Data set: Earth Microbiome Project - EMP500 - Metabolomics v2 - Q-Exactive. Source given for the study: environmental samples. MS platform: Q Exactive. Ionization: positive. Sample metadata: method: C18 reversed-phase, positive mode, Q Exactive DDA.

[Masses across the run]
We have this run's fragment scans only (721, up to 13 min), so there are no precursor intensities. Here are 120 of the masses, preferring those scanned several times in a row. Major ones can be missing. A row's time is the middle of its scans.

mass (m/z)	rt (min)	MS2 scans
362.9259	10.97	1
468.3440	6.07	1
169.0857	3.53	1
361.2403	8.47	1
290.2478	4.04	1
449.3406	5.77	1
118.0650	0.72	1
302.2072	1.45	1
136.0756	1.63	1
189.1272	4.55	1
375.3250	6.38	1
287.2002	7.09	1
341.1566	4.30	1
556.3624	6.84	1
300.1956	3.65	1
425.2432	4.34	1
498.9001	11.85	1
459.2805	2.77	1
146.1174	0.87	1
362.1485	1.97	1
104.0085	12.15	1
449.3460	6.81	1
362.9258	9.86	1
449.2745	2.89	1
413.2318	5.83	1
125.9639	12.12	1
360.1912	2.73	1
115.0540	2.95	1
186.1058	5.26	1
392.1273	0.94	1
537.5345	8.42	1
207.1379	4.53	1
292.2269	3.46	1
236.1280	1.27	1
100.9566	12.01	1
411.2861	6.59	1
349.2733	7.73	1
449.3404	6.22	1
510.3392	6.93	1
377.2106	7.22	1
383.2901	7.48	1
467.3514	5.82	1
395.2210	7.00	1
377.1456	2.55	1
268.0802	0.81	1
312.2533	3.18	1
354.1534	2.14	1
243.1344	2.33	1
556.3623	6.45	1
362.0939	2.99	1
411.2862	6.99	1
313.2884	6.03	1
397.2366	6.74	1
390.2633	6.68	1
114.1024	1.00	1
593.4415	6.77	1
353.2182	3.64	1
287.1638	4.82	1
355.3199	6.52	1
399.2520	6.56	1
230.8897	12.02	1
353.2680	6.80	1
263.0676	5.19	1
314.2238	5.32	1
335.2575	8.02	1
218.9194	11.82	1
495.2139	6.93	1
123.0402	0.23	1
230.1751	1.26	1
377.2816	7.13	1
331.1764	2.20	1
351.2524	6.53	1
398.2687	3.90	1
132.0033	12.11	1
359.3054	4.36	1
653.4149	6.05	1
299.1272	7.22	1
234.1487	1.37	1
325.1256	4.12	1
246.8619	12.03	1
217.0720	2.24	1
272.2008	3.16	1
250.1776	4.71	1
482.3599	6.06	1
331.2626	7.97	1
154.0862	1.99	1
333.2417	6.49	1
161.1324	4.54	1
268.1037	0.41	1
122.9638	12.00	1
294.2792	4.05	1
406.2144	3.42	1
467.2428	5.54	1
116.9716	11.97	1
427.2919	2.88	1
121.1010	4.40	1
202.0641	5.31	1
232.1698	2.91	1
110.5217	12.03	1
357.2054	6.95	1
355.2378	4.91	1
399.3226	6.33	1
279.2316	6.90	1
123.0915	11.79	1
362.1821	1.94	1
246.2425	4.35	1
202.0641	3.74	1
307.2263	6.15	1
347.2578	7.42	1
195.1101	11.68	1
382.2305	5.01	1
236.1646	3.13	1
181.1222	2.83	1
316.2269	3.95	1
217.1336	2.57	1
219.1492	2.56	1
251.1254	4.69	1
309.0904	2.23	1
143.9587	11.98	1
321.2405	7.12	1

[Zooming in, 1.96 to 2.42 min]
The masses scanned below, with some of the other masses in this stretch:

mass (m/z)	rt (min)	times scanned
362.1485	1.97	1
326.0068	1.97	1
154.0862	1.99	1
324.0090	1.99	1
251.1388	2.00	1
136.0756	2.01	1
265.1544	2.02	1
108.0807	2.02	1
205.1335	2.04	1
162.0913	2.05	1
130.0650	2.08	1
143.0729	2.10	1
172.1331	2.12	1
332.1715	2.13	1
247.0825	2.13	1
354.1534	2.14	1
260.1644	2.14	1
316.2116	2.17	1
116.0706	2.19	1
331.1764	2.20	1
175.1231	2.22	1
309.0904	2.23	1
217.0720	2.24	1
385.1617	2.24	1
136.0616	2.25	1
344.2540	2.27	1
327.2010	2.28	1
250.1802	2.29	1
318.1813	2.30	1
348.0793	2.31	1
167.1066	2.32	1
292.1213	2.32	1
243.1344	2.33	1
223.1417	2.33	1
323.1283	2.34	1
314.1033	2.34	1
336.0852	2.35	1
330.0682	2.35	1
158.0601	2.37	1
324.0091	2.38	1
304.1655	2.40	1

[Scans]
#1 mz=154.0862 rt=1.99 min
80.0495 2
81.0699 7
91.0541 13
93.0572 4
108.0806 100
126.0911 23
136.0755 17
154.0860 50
Composition C8H12NO2+; not identified further.
Assigned peaks:
  154.0860: C8H12NO2+ precursor
  136.0755: C8H10NO+ (loss of H2O)
  126.0911: C7H12NO+ (loss of CO)
  108.0806: C7H10N+ (loss of CH2O2)
  91.0541: C7H7+ (loss of CH5NO2)
  81.0699: C6H9+ (loss of C2H3NO2)

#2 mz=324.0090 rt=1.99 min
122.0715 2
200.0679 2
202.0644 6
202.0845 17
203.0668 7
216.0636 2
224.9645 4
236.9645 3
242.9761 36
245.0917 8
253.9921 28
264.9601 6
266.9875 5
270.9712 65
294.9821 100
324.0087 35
Likely formula C11H10BrN5O2 ([M+H]+, ion C11H11BrN5O2+). Class: Pyrroloazepines.
Ranked candidates for C11H10BrN5O2 [M+H]+:
  10Z-Hymenialdisine, NC1=NC(=O)C(=C2CCNC(=O)c3[nH]c(Br)cc32)N1 0.39
  Nc1nc(O)c(C2=CCNC(=O)c3[nH]cc(Br)c32)[nH]1 0.12
  not listed 0.49
Assigned peaks:
  324.0087: C11H11BrN5O2+ precursor
  294.9821: C10H8BrN4O2+ (loss of CH3N)
  266.9875: C9H8BrN4O+ (loss of C2H3NO)
  264.9601: C10H6BrN2O2+ (loss of CH5N3)
  253.9921: C9H9BrN3O+ (loss of C2H2N2O)
  242.9761: C8H8BrN2O2+ (loss of C3H3N3)
  202.0845: C10H10N4O+•

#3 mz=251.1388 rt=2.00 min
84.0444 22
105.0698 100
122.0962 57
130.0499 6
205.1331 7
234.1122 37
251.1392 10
Likely formula C13H18N2O3 ([M+H]+, ion C13H19N2O3+).
Ranked candidates for C13H18N2O3 [M+H]+:
  2-amino-5-oxo-5-(2-phenylethylamino)pentanoic acid, NC(CCC(=O)NCCc1ccccc1)C(=O)O (in silico) 0.23
  not listed 0.77
Assigned peaks:
  251.1392: C13H19N2O3+ precursor
  234.1122: C13H16NO3+ (loss of NH3)
  205.1331: C12H17N2O+ (loss of CH2O2)
  130.0499: C5H8NO3+
  122.0962: C8H12N+
  105.0698: C8H9+
  84.0444: C4H6NO+

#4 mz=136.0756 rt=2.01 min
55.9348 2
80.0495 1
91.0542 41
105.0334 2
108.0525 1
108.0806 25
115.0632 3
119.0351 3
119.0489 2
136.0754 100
Composition C8H10NO+; not identified further.
Assigned peaks:
  136.0754: C8H10NO+ precursor
  119.0489: C8H7O+ (loss of NH3)
  108.0806: C7H10N+ (loss of CO)
  105.0334: C7H5O+ (loss of CH5N)
  91.0542: C7H7+ (loss of CH3NO)

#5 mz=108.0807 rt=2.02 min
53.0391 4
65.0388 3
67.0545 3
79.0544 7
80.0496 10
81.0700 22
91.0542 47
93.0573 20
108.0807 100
Composition C7H10N+; not identified further.
Assigned peaks:
  108.0807: C7H10N+ precursor
  93.0573: C6H7N+•
  91.0542: C7H7+ (loss of NH3)
  81.0700: C6H9+ (loss of HCN)
  80.0496: C5H6N+ (loss of C2H4)
  79.0544: C6H7+ (loss of CH3N)
  67.0545: C5H7+ (loss of C2H3N)
  65.0388: C5H5+ (loss of C2H5N)
  53.0391: C4H5+ (loss of C3H5N)

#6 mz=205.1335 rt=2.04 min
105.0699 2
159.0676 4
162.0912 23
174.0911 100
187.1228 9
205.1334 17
Likely formula C12H16N2O ([M+H]+, ion C12H17N2O+).
Ranked candidates for C12H16N2O [M+H]+:
  5-MeO-NMT, CNCCc1c[nH]c2ccc(OC)cc12 0.44
  not listed 0.56
Assigned peaks:
  205.1334: C12H17N2O+ precursor
  187.1228: C12H15N2+ (loss of H2O)
  174.0911: C11H12NO+ (loss of CH5N)
  162.0912: C10H12NO+ (loss of C2H5N)

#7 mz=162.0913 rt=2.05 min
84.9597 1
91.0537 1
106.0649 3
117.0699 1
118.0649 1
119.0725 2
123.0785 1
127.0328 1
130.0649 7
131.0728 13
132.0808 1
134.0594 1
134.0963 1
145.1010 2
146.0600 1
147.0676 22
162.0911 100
Composition C10H12NO+; not identified further. May be an in-source fragment.
Assigned peaks:
  162.0911: C10H12NO+ precursor
  147.0676: C9H9NO+•
  146.0600: C9H8NO+ (loss of CH4)
  134.0963: C9H12N+ (loss of CO)
  132.0808: C9H10N+ (loss of CH2O)
  131.0728: C9H9N+•
  130.0649: C9H8N+ (loss of CH4O)
  118.0649: C8H8N+ (loss of C2H4O)
  117.0699: C9H9+ (loss of CH3NO)
  106.0649: C7H8N+ (loss of C3H4O)

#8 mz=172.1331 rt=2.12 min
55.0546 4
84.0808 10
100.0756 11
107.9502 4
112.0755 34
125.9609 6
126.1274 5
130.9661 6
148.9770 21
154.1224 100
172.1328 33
Likely formula C9H17NO2 ([M+H]+, ion C9H18NO2+).
Assigned peaks:
  172.1328: C9H18NO2+ precursor
  154.1224: C9H16NO+ (loss of H2O)
  126.1274: C8H16N+ (loss of CH2O2)
  112.0755: C6H10NO+ (loss of C3H8O)
  100.0756: C5H10NO+ (loss of C4H8O)
  84.0808: C5H10N+ (loss of C4H8O2)

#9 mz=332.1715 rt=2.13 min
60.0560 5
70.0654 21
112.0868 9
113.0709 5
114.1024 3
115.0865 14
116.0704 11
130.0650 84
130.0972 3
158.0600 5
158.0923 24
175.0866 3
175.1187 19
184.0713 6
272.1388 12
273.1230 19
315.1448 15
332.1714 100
Likely formula C16H21N5O3 ([M+H]+, ion C16H22N5O3+). Class: Carboxylic acids and derivatives.
Ranked candidates for C16H21N5O3 [M+H]+:
  N=C(N)NCCCC(NC(=O)Cc1c[nH]c2ccccc12)C(=O)O (in silico) 0.22
  not listed 0.78
Assigned peaks:
  332.1714: C16H22N5O3+ precursor
  315.1448: C16H19N4O3+ (loss of NH3)
  273.1230: C15H17N2O3+ (loss of CH5N3)
  272.1388: C15H18N3O2+ (loss of CH4N2O)
  184.0713: C7H10N3O3+
  175.1187: C6H15N4O2+
  158.0923: C6H12N3O2+
  158.0600: C10H8NO+
  130.0972: C5H12N3O+
  130.0650: C9H8N+
  116.0704: C5H10NO2+
  115.0865: C5H11N2O+
  113.0709: C5H9N2O+
  112.0868: C5H10N3+
  70.0654: C4H8N+

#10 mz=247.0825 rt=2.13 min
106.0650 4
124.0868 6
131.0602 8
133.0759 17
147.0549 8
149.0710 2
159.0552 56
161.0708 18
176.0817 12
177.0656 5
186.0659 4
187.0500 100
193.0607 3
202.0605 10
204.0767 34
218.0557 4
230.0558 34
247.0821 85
Likely formula C11H10N4O3 ([M+H]+, ion C11H11N4O3+).
Ranked candidates for C11H10N4O3 [M+H]+:
  Cc1ccccc1NN=C1C(=O)NC(=O)N=C1O 0.10
  OC1=NC(=C2CCN=C(O)c3[nH]ccc32)C(O)=N1 0.08
  not listed 0.82
Assigned peaks:
  247.0821: C11H11N4O3+ precursor
  230.0558: C11H8N3O3+ (loss of NH3)
  204.0767: C10H10N3O2+ (loss of HNCO)
  202.0605: C10H8N3O2+ (loss of CH3NO)
  187.0500: C10H7N2O2+ (loss of CH4N2O)
  186.0659: C10H8N3O+ (loss of CH3NO2)
  177.0656: C9H9N2O2+ (loss of C2H2N2O)
  176.0817: C9H10N3O+ (loss of C2HNO2)
  161.0708: C9H9N2O+ (loss of C2H2N2O2)
  159.0552: C9H7N2O+ (loss of C2H4N2O2)
  147.0549: C8H7N2O+
  133.0759: C8H9N2+
  131.0602: C8H7N2+

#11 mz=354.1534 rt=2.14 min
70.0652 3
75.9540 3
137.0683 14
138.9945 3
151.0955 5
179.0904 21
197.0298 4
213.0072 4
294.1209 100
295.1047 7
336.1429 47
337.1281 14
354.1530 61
Elutes with scan 9, and the two masses fit one molecule, C16H21N5O3, as [M+H]+ there and [M+Na]+ here. So this ion is probably C16H21N5NaO3+.
Assigned peaks:
  354.1530: C16H21N5NaO3+ precursor
  337.1281: C16H18N4NaO3+ (loss of NH3)
  336.1429: C16H19N5NaO2+ (loss of H2O)
  295.1047: C15H16N2NaO3+ (loss of CH5N3)
  294.1209: C15H17N3NaO2+ (loss of CH4N2O)
  179.0904: C6H12N4NaO+
  151.0955: C5H12N4Na+
  137.0683: C5H10N2NaO+

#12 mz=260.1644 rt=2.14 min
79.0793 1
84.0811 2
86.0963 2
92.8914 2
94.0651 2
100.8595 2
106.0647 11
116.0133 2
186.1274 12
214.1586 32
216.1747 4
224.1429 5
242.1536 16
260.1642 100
Composition C16H22NO2+; not identified further.
Ranked candidates for C16H21NO2 [M+H]+:
  CC1CC23C4CCCN2CC=CC32CC2C4OC1=O 0.06
  CC1CC23C4=CCC(OC1=O)C2CCCN3CC=C4 0.06
  CC(=CCCC(C)CC=Cc1cccnc1)C(=O)O (in silico) 0.03
  not listed 0.85
Assigned peaks:
  260.1642: C16H22NO2+ precursor
  242.1536: C16H20NO+ (loss of H2O)
  224.1429: C16H18N+ (loss of 2 H2O)
  216.1747: C15H22N+ (loss of CO2)
  214.1586: C15H20N+ (loss of CH2O2)
  186.1274: C13H16N+ (loss of C3H6O2)
  106.0647: C7H8N+
  94.0651: C6H8N+
  86.0963: C5H12N+
  84.0811: C5H10N+

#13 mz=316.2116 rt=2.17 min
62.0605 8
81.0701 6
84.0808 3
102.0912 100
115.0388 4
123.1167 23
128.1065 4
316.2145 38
Likely formula C16H29NO5 ([M+H]+, ion C16H30NO5+). Class: Fatty Acyls.
Ranked candidates for C16H29NO5 [M+H]+:
  COC(=O)CCC(=O)OCCN1C(C)(C)CC(O)CC1(C)C 0.11
  CC1(C)CC(OC(=O)CCCC(=O)O)CC(C)(C)N1CCO (in silico) 0.03
  COC(=O)CCC(=O)OC1CC(C)(C)N(CCO)C(C)(C)C1 (in silico) 0.03
  not listed 0.83
Assigned peaks:
  316.2145: C16H30NO5+ precursor
  123.1167: C9H15+
  115.0388: C5H7O3+
  102.0912: C5H12NO+
  81.0701: C6H9+
  62.0605: C2H8NO+

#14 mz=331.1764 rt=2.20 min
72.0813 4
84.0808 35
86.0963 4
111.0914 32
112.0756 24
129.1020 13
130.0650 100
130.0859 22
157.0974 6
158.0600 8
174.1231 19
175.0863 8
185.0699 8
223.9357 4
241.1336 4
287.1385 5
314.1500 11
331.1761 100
Composition C17H23N4O3+; not identified further. Class: Carboxylic acids and derivatives.
Assigned peaks:
  331.1761: C17H23N4O3+ precursor
  314.1500: C17H20N3O3+ (loss of NH3)
  287.1385: C16H19N2O3+ (loss of CH4N2)
  185.0699: C11H9N2O+
  175.0863: C10H11N2O+
  174.1231: C7H16N3O2+
  158.0600: C10H8NO+
  157.0974: C7H13N2O2+
  130.0859: C6H12NO2+
  130.0650: C9H8N+
  129.1020: C6H13N2O+
  112.0756: C6H10NO+
  111.0914: C6H11N2+
  86.0963: C5H12N+
  84.0808: C5H10N+
  72.0813: C4H10N+

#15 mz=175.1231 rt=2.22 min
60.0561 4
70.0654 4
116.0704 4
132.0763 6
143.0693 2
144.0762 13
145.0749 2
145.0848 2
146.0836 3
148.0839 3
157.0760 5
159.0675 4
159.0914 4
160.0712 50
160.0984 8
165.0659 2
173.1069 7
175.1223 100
Ion formula probably C11H15N2+.

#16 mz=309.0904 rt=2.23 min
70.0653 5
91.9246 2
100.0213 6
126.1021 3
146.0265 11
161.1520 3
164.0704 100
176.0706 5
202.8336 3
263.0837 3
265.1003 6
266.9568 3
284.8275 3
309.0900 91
Ion formula probably C14H17N2O4S+.
Assigned peaks:
  309.0900: C14H17N2O4S+ precursor
  265.1003: C13H17N2O2S+ (loss of CO2)
  176.0706: C10H10NO2+
  164.0704: C9H10NO2+
  146.0265: C5H8NO2S+
  100.0213: C4H6NS+
  70.0653: C4H8N+

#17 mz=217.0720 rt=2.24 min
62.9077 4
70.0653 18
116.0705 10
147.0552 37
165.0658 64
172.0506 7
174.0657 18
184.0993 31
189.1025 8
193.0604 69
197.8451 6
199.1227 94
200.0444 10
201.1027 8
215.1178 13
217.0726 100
Precursor loses NH3 to 200.0444, HNCO to 174.0657. By mass alone: 116.0705 C5H10NO2+, 70.0653 C4H8N+. Possible markers: 70.0653 (proline immonium). No formula scored well. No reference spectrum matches.

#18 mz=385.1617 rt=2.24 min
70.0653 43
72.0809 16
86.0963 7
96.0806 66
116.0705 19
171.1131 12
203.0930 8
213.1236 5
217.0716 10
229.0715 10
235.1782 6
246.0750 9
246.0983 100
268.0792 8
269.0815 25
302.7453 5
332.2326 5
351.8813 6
Ranked ion formulas (unconfirmed): C18H21N6O4+, score 0.50. The first would be C18H20N6O4 as [M+H]+. Assuming C18H21N6O4+: fragments: 246.0983 C11H12N5O2+, 246.0750 C13H12NO4+, 229.0715 C11H9N4O2+, 217.0716 C10H9N4O2+, 213.1236 C10H17N2O3+, 203.0930 C10H11N4O+, 171.1131 C8H15N2O2+, 116.0705 C5H10NO2+, 96.0806 C6H10N+, 86.0963 C5H12N+, 72.0809 C4H10N+, 70.0653 C4H8N+. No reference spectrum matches.

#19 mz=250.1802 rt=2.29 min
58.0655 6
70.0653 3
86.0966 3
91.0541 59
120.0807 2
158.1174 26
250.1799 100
Likely formula C15H24NO2 ([M]+, ion C15H24NO2+). Class: Benzene and substituted derivatives.
Ranked candidates for C15H24NO2 [M]+:
  C[N+](C)(CCCCCC(=O)O)Cc1ccccc1 (in silico) 0.23
  not listed 0.77
Assigned peaks:
  250.1799: C15H24NO2+ precursor
  158.1174: C8H16NO2+ (loss of C7H8)
  91.0541: C7H7+
  86.0966: C5H12N+
  70.0653: C4H8N+
  58.0655: C3H8N+

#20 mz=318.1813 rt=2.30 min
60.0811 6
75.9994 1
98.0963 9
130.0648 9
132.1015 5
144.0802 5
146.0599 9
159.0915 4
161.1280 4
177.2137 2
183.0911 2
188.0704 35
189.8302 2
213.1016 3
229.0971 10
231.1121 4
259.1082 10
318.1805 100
Likely formula C17H24N3O3 ([M]+, ion C17H24N3O3+). Class: Carboxylic acids and derivatives.
Ranked candidates for C17H24N3O3 [M]+:
  C[N+](C)(C)CCC(=O)NC(Cc1c[nH]c2ccccc12)C(=O)O (in silico) 0.24
  not listed 0.76
Assigned peaks:
  318.1805: C17H24N3O3+ precursor
  259.1082: C14H15N2O3+ (loss of C3H9N)
  231.1121: C13H15N2O2+ (loss of C4H9NO)
  229.0971: C13H13N2O2+ (loss of C4H11NO)
  213.1016: C13H13N2O+
  188.0704: C11H10NO2+
  183.0911: C12H11N2+
  161.1280: C7H17N2O2+
  159.0915: C10H11N2+
  146.0599: C9H8NO+
  144.0802: C10H10N+
  132.1015: C6H14NO2+
  130.0648: C9H8N+
  98.0963: C6H12N+
  60.0811: C3H10N+

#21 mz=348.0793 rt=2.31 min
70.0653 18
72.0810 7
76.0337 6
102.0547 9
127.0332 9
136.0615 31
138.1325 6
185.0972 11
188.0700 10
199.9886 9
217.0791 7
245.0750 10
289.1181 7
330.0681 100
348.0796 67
Precursor loses H2O to 330.0681. By mass alone: 136.0615 C5H6N5+, 102.0547 C4H8NO2+, 72.0810 C4H10N+, 70.0653 C4H8N+. Possible markers: 136.0615 (protonated adenine), 70.0653 (proline immonium). Ranked ion formulas (unconfirmed): C11H18N5O4S2+, score 0.10. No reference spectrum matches.

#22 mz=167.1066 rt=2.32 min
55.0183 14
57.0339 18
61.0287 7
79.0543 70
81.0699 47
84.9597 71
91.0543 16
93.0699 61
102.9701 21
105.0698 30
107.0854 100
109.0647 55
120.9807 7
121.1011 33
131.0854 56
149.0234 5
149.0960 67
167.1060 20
Composition C10H15O2+; not identified further. May be an in-source fragment.
Assigned peaks:
  167.1060: C10H15O2+ precursor
  149.0960: C10H13O+ (loss of H2O)
  131.0854: C10H11+ (loss of 2 H2O)
  121.1011: C9H13+ (loss of CH2O2)
  109.0647: C7H9O+ (loss of C3H6O)
  107.0854: C8H11+ (loss of C2H4O2)
  105.0698: C8H9+ (loss of C2H6O2)
  93.0699: C7H9+ (loss of C3H6O2)
  91.0543: C7H7+ (loss of C3H8O2)
  81.0699: C6H9+ (loss of C4H6O2)
  79.0543: C6H7+ (loss of C4H8O2)
  61.0287: C2H5O2+
  57.0339: C3H5O+
  55.0183: C3H3O+

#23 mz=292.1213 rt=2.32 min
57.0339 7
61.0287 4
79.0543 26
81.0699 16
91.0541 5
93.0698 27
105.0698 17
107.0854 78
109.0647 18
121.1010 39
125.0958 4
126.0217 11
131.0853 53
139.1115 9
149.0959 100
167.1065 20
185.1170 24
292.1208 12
A weak lead: FA 10:2;O amide of taurine, C12H21NO5S, [M+H]+.
Assigned peaks:
  292.1208: C12H22NO5S+ precursor
  185.1170: C10H17O3+
  167.1065: C10H15O2+
  149.0959: C10H13O+
  139.1115: C9H15O+
  131.0853: C10H11+
  126.0217: C2H8NO3S+
  121.1010: C9H13+
  109.0647: C7H9O+
  107.0854: C8H11+
  105.0698: C8H9+
  93.0698: C7H9+
  91.0541: C7H7+
  81.0699: C6H9+
  79.0543: C6H7+
  57.0339: C3H5O+

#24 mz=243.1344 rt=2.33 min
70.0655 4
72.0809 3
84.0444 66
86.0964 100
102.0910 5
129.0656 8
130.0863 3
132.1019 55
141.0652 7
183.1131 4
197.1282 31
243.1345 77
Composition C11H19N2O4+; not identified further.
Assigned peaks:
  243.1345: C11H19N2O4+ precursor
  197.1282: C10H17N2O2+ (loss of CH2O2)
  183.1131: C9H15N2O2+ (loss of C2H4O2)
  141.0652: C6H9N2O2+
  132.1019: C6H14NO2+
  129.0656: C5H9N2O2+
  102.0910: C5H12NO+
  86.0964: C5H12N+
  84.0444: C4H6NO+
  70.0655: C4H8N+

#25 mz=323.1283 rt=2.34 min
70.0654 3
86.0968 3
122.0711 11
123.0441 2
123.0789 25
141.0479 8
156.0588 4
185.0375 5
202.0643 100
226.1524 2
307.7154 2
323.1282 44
By mass alone: 122.0711 C6H8N3+. Ranked ion formulas (unconfirmed): C13H19N6O2S+, score 0.25. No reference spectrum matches.

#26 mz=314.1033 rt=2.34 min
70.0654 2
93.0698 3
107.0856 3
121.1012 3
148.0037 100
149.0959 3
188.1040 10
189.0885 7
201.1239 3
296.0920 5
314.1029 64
Comes out with scan 23, and together they fit one molecule, C12H21NO5S, as [M+H]+ there and [M+Na]+ here. That would make the ion C12H21NNaO5S+.
Assigned peaks:
  314.1029: C12H21NNaO5S+ precursor
  296.0920: C12H19NNaO4S+ (loss of H2O)
  189.0885: C10H14NaO2+
  188.1040: C10H15NNaO+

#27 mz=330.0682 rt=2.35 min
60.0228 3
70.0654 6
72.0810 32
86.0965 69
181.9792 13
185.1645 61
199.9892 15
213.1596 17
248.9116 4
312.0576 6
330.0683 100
By mass alone: 86.0965 C5H12N+, 72.0810 C4H10N+, 70.0654 C4H8N+. Possible markers: 86.0965 (leucine or isoleucine immonium). No formula scored well. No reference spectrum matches.

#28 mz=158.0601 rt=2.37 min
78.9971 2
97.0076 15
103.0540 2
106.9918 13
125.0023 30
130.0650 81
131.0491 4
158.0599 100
Composition C10H8NO+; not identified further. Class: Indoles and derivatives.
Assigned peaks:
  158.0599: C10H8NO+ precursor
  131.0491: C9H7O+ (loss of HCN)
  130.0650: C9H8N+ (loss of CO)

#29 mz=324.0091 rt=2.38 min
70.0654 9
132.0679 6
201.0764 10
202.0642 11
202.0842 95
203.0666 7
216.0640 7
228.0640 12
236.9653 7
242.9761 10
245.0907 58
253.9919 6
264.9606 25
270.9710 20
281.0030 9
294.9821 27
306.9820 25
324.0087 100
Likely formula C11H10BrN5O2 ([M+H]+, ion C11H11BrN5O2+). Class: Pyrroloazepines.
Assigned peaks:
  324.0087: C11H11BrN5O2+ precursor
  306.9820: C11H8BrN4O2+ (loss of NH3)
  294.9821: C10H8BrN4O2+ (loss of CH3N)
  281.0030: C10H10BrN4O+ (loss of HNCO)
  264.9606: C10H6BrN2O2+ (loss of CH5N3)
  253.9919: C9H9BrN3O+ (loss of C2H2N2O)
  245.0907: C11H11N5O2+•
  242.9761: C8H8BrN2O2+ (loss of C3H3N3)
  236.9653: C9H6BrN2O+ (loss of C2H5N3O)
  228.0640: C11H8N4O2+•
  202.0842: C10H10N4O+•
  201.0764: C10H9N4O+
  70.0654: C4H8N+

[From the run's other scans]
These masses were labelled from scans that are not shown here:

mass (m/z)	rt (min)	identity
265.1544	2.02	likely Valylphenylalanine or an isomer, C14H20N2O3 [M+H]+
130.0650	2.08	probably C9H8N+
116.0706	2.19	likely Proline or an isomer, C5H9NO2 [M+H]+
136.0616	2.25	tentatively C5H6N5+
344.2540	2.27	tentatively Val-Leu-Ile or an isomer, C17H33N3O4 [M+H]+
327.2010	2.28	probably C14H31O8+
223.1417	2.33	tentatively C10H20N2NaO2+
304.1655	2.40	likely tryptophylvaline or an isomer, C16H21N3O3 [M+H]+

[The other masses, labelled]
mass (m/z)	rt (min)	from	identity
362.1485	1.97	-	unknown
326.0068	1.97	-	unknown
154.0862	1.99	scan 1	C8H12NO2+
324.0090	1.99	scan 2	probably C11H10BrN5O2 [M+H]+
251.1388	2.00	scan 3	probably C13H18N2O3 [M+H]+
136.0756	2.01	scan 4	C8H10NO+
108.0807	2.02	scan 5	C7H10N+
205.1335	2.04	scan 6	probably C12H16N2O [M+H]+
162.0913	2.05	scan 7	C10H12NO+
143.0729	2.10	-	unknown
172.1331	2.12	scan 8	probably C9H17NO2 [M+H]+
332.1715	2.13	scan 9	probably C16H21N5O3 [M+H]+
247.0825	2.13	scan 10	probably C11H10N4O3 [M+H]+
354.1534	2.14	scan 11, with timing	probably [M+Na]+ of the molecule that gives 332.1715 (C16H21N5O3)
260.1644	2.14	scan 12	C16H22NO2+
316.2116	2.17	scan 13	probably C16H29NO5 [M+H]+
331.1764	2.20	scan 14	C17H23N4O3+
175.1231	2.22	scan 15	tentatively C11H15N2+
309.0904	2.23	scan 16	tentatively C14H17N2O4S+
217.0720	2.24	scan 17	unknown
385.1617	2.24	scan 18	unknown
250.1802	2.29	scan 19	probably C15H24NO2 [M]+
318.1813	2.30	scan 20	probably C17H24N3O3 [M]+
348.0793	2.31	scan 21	unknown
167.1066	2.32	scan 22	C10H15O2+
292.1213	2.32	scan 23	tentatively FA 10:2;O amide of taurine, C12H21NO5S [M+H]+
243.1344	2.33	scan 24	C11H19N2O4+
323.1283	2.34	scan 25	unknown
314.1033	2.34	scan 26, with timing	probably [M+Na]+ of the molecule that gives 292.1213 (tentatively FA 10:2;O amide of taurine)
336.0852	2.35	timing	probably [M+2Na-H]+ of the molecule that gives 292.1213 (tentatively FA 10:2;O amide of taurine)
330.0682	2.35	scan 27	unknown
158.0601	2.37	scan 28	C10H8NO+
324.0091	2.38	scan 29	probably C11H10BrN5O2 [M+H]+

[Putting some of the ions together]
- At 2.13 min, 2 masses probably come from one molecule, C16H21N5O3: 332.1715 [M+H]+ and 354.1534 [M+Na]+.
- At 2.32 min, 3 masses probably come from one molecule, tentatively FA 10:2;O amide of taurine (C12H21NO5S): 292.1213 [M+H]+, 314.1033 [M+Na]+ and 336.0852 [M+2Na-H]+.